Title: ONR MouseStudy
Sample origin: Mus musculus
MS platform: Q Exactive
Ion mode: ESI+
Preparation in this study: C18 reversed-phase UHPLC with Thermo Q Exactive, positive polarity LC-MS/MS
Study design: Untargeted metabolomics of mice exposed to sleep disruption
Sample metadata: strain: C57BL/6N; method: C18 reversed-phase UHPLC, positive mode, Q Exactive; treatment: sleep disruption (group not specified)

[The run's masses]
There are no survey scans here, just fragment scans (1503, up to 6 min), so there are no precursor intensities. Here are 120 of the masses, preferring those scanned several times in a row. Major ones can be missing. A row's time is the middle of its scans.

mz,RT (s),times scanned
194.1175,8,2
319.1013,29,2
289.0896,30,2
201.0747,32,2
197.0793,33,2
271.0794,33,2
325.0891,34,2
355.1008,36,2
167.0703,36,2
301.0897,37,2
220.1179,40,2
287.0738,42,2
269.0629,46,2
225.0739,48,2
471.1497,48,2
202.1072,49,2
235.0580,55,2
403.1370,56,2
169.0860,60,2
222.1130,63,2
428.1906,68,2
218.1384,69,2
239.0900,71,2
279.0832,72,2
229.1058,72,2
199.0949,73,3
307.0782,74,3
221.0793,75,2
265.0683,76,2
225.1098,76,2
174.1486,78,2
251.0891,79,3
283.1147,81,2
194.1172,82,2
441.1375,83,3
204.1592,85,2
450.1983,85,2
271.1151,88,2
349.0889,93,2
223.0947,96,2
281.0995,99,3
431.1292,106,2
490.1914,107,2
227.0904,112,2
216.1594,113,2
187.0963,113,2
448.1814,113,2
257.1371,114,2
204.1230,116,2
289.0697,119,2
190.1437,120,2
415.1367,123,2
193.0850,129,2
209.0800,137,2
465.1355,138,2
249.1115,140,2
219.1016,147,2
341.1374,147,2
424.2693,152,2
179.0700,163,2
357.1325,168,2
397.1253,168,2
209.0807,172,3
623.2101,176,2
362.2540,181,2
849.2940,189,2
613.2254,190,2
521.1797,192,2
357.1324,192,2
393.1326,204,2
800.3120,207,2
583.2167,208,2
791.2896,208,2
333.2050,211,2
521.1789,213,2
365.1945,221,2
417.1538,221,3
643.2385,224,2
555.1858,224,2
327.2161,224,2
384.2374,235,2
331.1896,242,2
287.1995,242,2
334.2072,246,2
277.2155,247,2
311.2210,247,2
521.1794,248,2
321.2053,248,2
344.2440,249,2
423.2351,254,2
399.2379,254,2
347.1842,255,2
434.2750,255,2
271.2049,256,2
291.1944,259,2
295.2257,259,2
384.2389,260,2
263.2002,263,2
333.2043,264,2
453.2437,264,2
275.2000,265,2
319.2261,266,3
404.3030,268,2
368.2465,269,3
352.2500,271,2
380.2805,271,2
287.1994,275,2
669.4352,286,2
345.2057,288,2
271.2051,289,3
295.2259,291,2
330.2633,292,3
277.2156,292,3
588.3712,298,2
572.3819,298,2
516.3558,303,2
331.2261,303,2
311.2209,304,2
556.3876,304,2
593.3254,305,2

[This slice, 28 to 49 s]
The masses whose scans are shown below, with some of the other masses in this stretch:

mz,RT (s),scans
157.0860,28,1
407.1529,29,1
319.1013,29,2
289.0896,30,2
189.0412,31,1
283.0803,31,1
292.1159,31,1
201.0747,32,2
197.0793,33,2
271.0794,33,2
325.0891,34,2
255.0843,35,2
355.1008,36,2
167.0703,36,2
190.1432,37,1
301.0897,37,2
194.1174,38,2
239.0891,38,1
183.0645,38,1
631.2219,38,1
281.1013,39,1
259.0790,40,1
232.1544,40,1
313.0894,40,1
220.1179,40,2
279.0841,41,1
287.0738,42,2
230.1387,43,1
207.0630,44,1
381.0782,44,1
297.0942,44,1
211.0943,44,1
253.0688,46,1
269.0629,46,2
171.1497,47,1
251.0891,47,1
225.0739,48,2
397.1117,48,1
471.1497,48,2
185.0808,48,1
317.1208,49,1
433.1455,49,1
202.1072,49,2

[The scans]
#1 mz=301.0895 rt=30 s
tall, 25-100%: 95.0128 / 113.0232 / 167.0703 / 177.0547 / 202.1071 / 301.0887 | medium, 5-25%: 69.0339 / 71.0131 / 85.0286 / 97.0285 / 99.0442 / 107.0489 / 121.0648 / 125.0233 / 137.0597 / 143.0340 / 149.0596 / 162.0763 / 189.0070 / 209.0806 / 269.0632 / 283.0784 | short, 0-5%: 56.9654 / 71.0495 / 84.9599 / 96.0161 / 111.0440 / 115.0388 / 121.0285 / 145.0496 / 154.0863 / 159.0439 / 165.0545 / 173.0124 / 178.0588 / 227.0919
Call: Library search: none. Tentative formulas, best first: C11H18NaO8+ 0.20. Losses from the precursor: CH4O to 269.0632. Small ions: 115.0388 C5H7O3+, 113.0232 C5H5O3+, 95.0128 C5H3O2+, 85.0286 C4H5O2+, 71.0131 C3H3O2+, 69.0339 C4H5O+.

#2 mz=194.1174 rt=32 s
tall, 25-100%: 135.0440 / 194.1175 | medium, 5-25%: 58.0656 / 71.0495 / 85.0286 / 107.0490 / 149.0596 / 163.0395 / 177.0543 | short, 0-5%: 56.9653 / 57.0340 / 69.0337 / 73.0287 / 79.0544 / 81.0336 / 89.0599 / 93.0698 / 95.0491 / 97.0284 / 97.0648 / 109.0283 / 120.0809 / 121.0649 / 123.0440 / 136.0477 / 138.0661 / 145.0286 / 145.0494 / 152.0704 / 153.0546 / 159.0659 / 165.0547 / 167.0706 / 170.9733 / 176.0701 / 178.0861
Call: Likely formula C11H15NO2 ([M+H]+, ion C11H16NO2+). (p = 0.82).
Annotated peaks:
194.1175 = C11H16NO2+ (precursor)
178.0861 = C10H12NO2+
152.0704 = C8H10NO2+
149.0596 = C9H9O2+
135.0440 = C8H7O2+
123.0440 = C7H7O2+
121.0649 = C8H9O+
120.0809 = C8H10N+
109.0283 = C6H5O2+
107.0490 = C7H7O+
97.0648 = C6H9O+
97.0284 = C5H5O2+
95.0491 = C6H7O+
93.0698 = C7H9+
85.0286 = C4H5O2+
81.0336 = C5H5O+
79.0544 = C6H7+
73.0287 = C3H5O2+
71.0495 = C4H7O+
69.0337 = C4H5O+
58.0656 = C3H8N+
57.0340 = C3H5O+

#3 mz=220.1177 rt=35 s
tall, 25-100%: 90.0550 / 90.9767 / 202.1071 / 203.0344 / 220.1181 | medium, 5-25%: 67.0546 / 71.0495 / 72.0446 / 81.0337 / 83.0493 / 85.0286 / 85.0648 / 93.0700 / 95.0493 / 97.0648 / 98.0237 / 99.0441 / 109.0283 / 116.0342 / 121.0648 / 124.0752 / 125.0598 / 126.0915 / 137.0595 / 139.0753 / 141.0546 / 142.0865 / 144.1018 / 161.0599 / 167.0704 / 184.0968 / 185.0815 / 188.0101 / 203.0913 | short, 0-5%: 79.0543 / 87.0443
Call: Likely pantothenic acid, CC(C)(CO)C(O)C(=O)NCCC(=O)O (C9H17NO5, [M+H]+). (p = 0.78).
Structure candidates for C9H17NO5 [M+H]+, most likely first:
pantothenic acid, CC(C)(CO)C(O)C(=O)NCCC(=O)O: 0.78
CC(C)(CO)C(O)C(=O)OCCC(N)=O: 0.04
something else: 0.18
Annotated peaks:
220.1181 = C9H18NO5+ (precursor)
203.0913 = C9H15O5+
202.1071 = C9H16NO4+
185.0815 = C9H13O4+
184.0968 = C9H14NO3+
167.0704 = C9H11O3+
144.1018 = C7H14NO2+
142.0865 = C7H12NO2+
141.0546 = C7H9O3+
139.0753 = C8H11O2+
137.0595 = C8H9O2+
126.0915 = C7H12NO+
125.0598 = C7H9O2+
124.0752 = C7H10NO+
121.0648 = C8H9O+
116.0342 = C4H6NO3+
109.0283 = C6H5O2+
99.0441 = C5H7O2+
98.0237 = C4H4NO2+
97.0648 = C6H9O+
95.0493 = C6H7O+
93.0700 = C7H9+
90.0550 = C3H8NO2+
87.0443 = C4H7O2+
85.0648 = C5H9O+
85.0286 = C4H5O2+
83.0493 = C5H7O+
81.0337 = C5H5O+
79.0543 = C6H7+
72.0446 = C3H6NO+
71.0495 = C4H7O+
67.0546 = C5H7+

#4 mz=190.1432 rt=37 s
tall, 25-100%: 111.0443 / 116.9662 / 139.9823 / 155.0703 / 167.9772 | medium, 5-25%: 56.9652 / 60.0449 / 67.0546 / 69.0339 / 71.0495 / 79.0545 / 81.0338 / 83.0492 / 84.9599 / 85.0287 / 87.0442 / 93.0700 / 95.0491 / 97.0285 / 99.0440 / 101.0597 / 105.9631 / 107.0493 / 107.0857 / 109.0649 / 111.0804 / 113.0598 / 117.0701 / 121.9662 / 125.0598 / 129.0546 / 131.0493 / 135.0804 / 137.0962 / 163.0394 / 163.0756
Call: Best ion formula, uncertain: C9H20NO3+. Much of the strong signal is not assigned to this ion.

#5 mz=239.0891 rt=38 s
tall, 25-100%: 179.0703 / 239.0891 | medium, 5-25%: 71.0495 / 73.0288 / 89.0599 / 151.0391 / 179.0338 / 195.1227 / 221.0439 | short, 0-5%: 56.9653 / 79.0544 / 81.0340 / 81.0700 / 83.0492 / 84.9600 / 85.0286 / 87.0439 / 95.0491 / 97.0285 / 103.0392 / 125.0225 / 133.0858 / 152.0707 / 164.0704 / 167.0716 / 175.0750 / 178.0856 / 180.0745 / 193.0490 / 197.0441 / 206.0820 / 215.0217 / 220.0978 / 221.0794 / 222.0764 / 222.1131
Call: Best ion formula, uncertain: C10H16NaO5+. This scan alone may not settle the call. (p = 0.80).
Annotated peaks:
239.0891 = C10H16NaO5+ (precursor)
221.0794 = C10H14NaO4+
179.0703 = C10H11O3+
151.0391 = C8H7O3+
133.0858 = C6H13O3+
125.0225 = C6H5O3+
103.0392 = C4H7O3+
97.0285 = C5H5O2+
95.0491 = C6H7O+
89.0599 = C4H9O2+
87.0439 = C4H7O2+
85.0286 = C4H5O2+
83.0492 = C5H7O+
81.0700 = C6H9+
81.0340 = C5H5O+
79.0544 = C6H7+
73.0288 = C3H5O2+
71.0495 = C4H7O+

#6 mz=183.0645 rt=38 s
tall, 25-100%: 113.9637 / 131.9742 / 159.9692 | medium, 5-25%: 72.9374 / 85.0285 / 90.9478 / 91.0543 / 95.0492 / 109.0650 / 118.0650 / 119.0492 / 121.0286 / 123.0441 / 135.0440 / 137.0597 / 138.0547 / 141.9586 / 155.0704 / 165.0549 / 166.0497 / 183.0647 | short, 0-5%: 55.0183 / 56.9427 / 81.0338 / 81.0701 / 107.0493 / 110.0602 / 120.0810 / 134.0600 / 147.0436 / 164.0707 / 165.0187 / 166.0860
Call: Likely formula C9H10O4 ([M+H]+, ion C9H11O4+). Much of the strong signal is not assigned to this ion.

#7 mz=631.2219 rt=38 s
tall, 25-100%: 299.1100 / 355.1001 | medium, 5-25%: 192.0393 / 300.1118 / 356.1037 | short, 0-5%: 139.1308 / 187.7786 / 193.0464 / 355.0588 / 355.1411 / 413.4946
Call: Likely formula C26H40O16 ([M+Na]+, ion C26H40NaO16+). (p = 0.78).
Annotated peaks:
299.1100 = C12H20NaO7+
193.0464 = C8H10NaO4+

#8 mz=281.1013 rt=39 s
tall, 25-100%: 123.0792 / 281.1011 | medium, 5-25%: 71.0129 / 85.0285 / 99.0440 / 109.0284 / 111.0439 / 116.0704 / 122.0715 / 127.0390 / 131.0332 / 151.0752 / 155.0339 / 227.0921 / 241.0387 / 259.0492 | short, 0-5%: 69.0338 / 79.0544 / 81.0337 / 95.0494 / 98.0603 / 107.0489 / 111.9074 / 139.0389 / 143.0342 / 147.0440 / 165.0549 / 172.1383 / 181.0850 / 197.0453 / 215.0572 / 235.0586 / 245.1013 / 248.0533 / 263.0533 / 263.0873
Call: Best ion formula, uncertain: C14H17O6+. (p = 0.83).
Annotated peaks:
281.1011 = C14H17O6+ (precursor)
235.0586 = C12H11O5+
227.0921 = C11H15O5+
197.0453 = C9H9O5+
181.0850 = C10H13O3+
165.0549 = C9H9O3+
155.0339 = C7H7O4+
151.0752 = C9H11O2+
147.0440 = C9H7O2+
143.0342 = C6H7O4+
139.0389 = C7H7O3+
131.0332 = C5H7O4+
127.0390 = C6H7O3+
122.0715 = C8H10O+•
111.0439 = C6H7O2+
109.0284 = C6H5O2+
107.0489 = C7H7O+
99.0440 = C5H7O2+
95.0494 = C6H7O+
85.0285 = C4H5O2+
81.0337 = C5H5O+
79.0544 = C6H7+
71.0129 = C3H3O2+
69.0338 = C4H5O+

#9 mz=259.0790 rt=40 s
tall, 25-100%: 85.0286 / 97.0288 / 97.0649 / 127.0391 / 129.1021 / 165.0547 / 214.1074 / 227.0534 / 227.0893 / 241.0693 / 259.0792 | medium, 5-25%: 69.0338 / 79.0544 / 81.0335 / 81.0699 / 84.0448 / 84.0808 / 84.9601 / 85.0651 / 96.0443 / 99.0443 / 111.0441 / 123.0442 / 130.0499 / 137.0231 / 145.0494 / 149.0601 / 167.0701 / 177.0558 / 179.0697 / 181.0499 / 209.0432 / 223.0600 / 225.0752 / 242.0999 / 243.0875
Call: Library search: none. No formula scored well. Losses from the precursor: H2O to 241.0693, CH4O to 227.0534. Small ions: 130.0499 C5H8NO3+, 97.0288 C5H5O2+, 85.0286 C4H5O2+, 84.0808 C5H10N+, 84.0448 C4H6NO+, 81.0699 C6H9+, 79.0544 C6H7+, 69.0338 C4H5O+.

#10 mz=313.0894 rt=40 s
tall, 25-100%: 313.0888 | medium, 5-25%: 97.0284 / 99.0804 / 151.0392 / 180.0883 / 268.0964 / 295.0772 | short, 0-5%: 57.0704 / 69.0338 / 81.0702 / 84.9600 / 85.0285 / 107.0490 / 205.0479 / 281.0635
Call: Best ion formula, uncertain: C12H18NaO8+. This scan alone may not settle the call. (p = 0.71).
Annotated peaks:
313.0888 = C12H18NaO8+ (precursor)
295.0772 = C12H16NaO7+
281.0635 = C11H14NaO7+
205.0479 = C9H10NaO4+
151.0392 = C8H7O3+
107.0490 = C7H7O+
99.0804 = C6H11O+
97.0284 = C5H5O2+
85.0285 = C4H5O2+
81.0702 = C6H9+
69.0338 = C4H5O+
57.0704 = C4H9+

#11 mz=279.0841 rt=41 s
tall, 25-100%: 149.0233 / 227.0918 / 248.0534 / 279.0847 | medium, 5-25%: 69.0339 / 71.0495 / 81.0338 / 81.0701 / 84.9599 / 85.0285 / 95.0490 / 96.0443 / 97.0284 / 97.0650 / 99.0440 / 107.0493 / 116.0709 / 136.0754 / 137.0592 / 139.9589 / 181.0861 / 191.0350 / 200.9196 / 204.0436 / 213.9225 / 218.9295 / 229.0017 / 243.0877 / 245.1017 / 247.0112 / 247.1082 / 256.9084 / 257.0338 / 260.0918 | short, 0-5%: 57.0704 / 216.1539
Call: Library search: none. No formula scored well. Small ions: 116.0709 C5H10NO2+, 85.0285 C4H5O2+, 81.0701 C6H9+, 71.0495 C4H7O+, 69.0339 C4H5O+, 57.0704 C4H9+.

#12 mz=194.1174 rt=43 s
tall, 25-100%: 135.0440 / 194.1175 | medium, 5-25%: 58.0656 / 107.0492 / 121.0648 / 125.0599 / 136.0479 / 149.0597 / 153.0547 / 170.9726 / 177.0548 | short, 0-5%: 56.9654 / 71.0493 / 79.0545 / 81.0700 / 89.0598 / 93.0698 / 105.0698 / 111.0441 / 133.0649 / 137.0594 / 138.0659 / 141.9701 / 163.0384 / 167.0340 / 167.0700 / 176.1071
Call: Likely formula C11H15NO2 ([M+H]+, ion C11H16NO2+). (p = 0.72).
Annotated peaks:
194.1175 = C11H16NO2+ (precursor)
176.1071 = C11H14NO+
149.0597 = C9H9O2+
137.0594 = C8H9O2+
135.0440 = C8H7O2+
133.0649 = C9H9O+
125.0599 = C7H9O2+
121.0648 = C8H9O+
111.0441 = C6H7O2+
107.0492 = C7H7O+
105.0698 = C8H9+
93.0698 = C7H9+
81.0700 = C6H9+
79.0545 = C6H7+
71.0493 = C4H7O+
58.0656 = C3H8N+

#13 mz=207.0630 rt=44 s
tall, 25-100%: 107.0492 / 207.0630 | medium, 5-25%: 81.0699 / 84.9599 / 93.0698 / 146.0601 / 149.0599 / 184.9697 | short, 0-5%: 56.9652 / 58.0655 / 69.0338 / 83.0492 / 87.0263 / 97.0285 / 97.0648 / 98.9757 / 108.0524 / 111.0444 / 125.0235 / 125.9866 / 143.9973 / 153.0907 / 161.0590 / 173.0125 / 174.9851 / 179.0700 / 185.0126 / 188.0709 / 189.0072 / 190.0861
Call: Best ion formula, uncertain: C9H12NaO4+. Another ion of the same compound would help confirm this. (p = 0.89).
Annotated peaks:
207.0630 = C9H12NaO4+ (precursor)
149.0599 = C9H9O2+
125.0235 = C6H5O3+
111.0444 = C6H7O2+
107.0492 = C7H7O+
93.0698 = C7H9+
81.0699 = C6H9+

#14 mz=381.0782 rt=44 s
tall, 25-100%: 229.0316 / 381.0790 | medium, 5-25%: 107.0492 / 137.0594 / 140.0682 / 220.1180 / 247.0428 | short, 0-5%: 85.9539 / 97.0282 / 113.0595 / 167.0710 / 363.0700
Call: Likely formula C15H18O10 ([M+Na]+, ion C15H18NaO10+). Another ion of the same compound would help confirm this. (p = 0.75).
Annotated peaks:
381.0790 = C15H18NaO10+ (precursor)
363.0700 = C15H16NaO9+
247.0428 = C7H12NaO8+
229.0316 = C7H10NaO7+
167.0710 = C9H11O3+
137.0594 = C8H9O2+
113.0595 = C6H9O2+
107.0492 = C7H7O+
97.0282 = C5H5O2+

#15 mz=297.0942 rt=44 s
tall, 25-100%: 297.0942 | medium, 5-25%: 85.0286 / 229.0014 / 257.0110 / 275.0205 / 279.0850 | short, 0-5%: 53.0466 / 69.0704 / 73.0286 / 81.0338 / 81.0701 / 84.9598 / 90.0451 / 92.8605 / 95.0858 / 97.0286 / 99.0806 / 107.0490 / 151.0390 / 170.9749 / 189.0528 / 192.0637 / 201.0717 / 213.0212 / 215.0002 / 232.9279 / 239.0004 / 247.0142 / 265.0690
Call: Best ion formula, uncertain: C12H18NaO7+. Another ion of the same compound would help confirm this.

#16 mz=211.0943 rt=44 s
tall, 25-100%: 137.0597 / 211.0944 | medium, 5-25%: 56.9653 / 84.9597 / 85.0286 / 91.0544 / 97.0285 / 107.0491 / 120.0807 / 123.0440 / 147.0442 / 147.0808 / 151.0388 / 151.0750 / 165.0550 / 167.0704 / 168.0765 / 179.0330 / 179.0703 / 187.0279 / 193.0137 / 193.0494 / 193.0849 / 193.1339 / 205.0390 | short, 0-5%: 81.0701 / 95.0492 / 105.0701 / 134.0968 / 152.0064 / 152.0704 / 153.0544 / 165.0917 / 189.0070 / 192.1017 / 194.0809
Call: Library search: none. No formula scored well. Losses from the precursor: H2O to 193.0849. Small ions: 134.0968 C9H12N+, 120.0807 C8H10N+, 85.0286 C4H5O2+, 81.0701 C6H9+.

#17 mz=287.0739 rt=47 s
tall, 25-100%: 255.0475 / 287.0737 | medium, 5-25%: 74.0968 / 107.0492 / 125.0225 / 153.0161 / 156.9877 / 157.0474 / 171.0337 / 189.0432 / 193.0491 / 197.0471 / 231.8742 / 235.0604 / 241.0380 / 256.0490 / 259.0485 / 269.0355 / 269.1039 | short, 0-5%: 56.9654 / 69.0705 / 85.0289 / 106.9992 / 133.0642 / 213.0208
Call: Likely formula C10H16O8 ([M+Na]+, ion C10H16NaO8+). This scan alone may not settle the call. (p = 0.84).
Annotated peaks:
287.0737 = C10H16NaO8+ (precursor)
255.0475 = C9H12NaO7+
193.0491 = C10H9O4+
157.0474 = C5H10NaO4+
153.0161 = C5H6NaO4+
133.0642 = C9H9O+
125.0225 = C6H5O3+
107.0492 = C7H7O+
85.0289 = C4H5O2+
69.0705 = C5H9+

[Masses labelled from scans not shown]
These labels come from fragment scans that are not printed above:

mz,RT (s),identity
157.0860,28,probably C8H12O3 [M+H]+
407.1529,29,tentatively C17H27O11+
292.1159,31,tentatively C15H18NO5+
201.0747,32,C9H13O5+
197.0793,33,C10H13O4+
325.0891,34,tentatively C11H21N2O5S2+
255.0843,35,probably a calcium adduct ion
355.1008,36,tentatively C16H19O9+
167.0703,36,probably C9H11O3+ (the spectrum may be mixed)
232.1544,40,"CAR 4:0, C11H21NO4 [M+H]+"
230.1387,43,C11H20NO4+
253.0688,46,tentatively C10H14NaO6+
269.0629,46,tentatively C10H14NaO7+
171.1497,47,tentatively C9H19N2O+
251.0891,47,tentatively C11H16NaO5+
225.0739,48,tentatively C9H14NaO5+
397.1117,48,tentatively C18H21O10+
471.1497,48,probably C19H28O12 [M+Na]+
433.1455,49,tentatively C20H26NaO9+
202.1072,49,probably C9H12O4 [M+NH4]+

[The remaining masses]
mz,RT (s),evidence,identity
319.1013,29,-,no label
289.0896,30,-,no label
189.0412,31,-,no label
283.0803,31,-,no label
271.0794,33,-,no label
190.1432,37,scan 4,tentatively C9H20NO3+ (the spectrum may be mixed)
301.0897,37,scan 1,no label
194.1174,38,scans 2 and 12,probably C11H15NO2 [M+H]+
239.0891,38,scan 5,tentatively C10H16NaO5+
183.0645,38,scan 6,probably C9H10O4 [M+H]+ (the spectrum may be mixed)
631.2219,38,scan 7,probably C26H40O16 [M+Na]+
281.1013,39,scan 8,tentatively C14H17O6+
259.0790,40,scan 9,no label
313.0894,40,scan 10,tentatively C12H18NaO8+
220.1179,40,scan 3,"likely pantothenic acid, C9H17NO5 [M+H]+"
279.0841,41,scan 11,no label
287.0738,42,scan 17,probably C10H16O8 [M+Na]+
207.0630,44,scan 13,tentatively C9H12NaO4+
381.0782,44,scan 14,probably C15H18O10 [M+Na]+
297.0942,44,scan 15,tentatively C12H18NaO7+
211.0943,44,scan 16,no label
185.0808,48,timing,probably [M+H]+ of the molecule that gives 202.1072 (C9H12O4)
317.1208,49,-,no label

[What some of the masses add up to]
- At 49 s, 2 masses probably come from one molecule, C9H12O4: 202.1072 [M+NH4]+ and 185.0808 [M+H]+.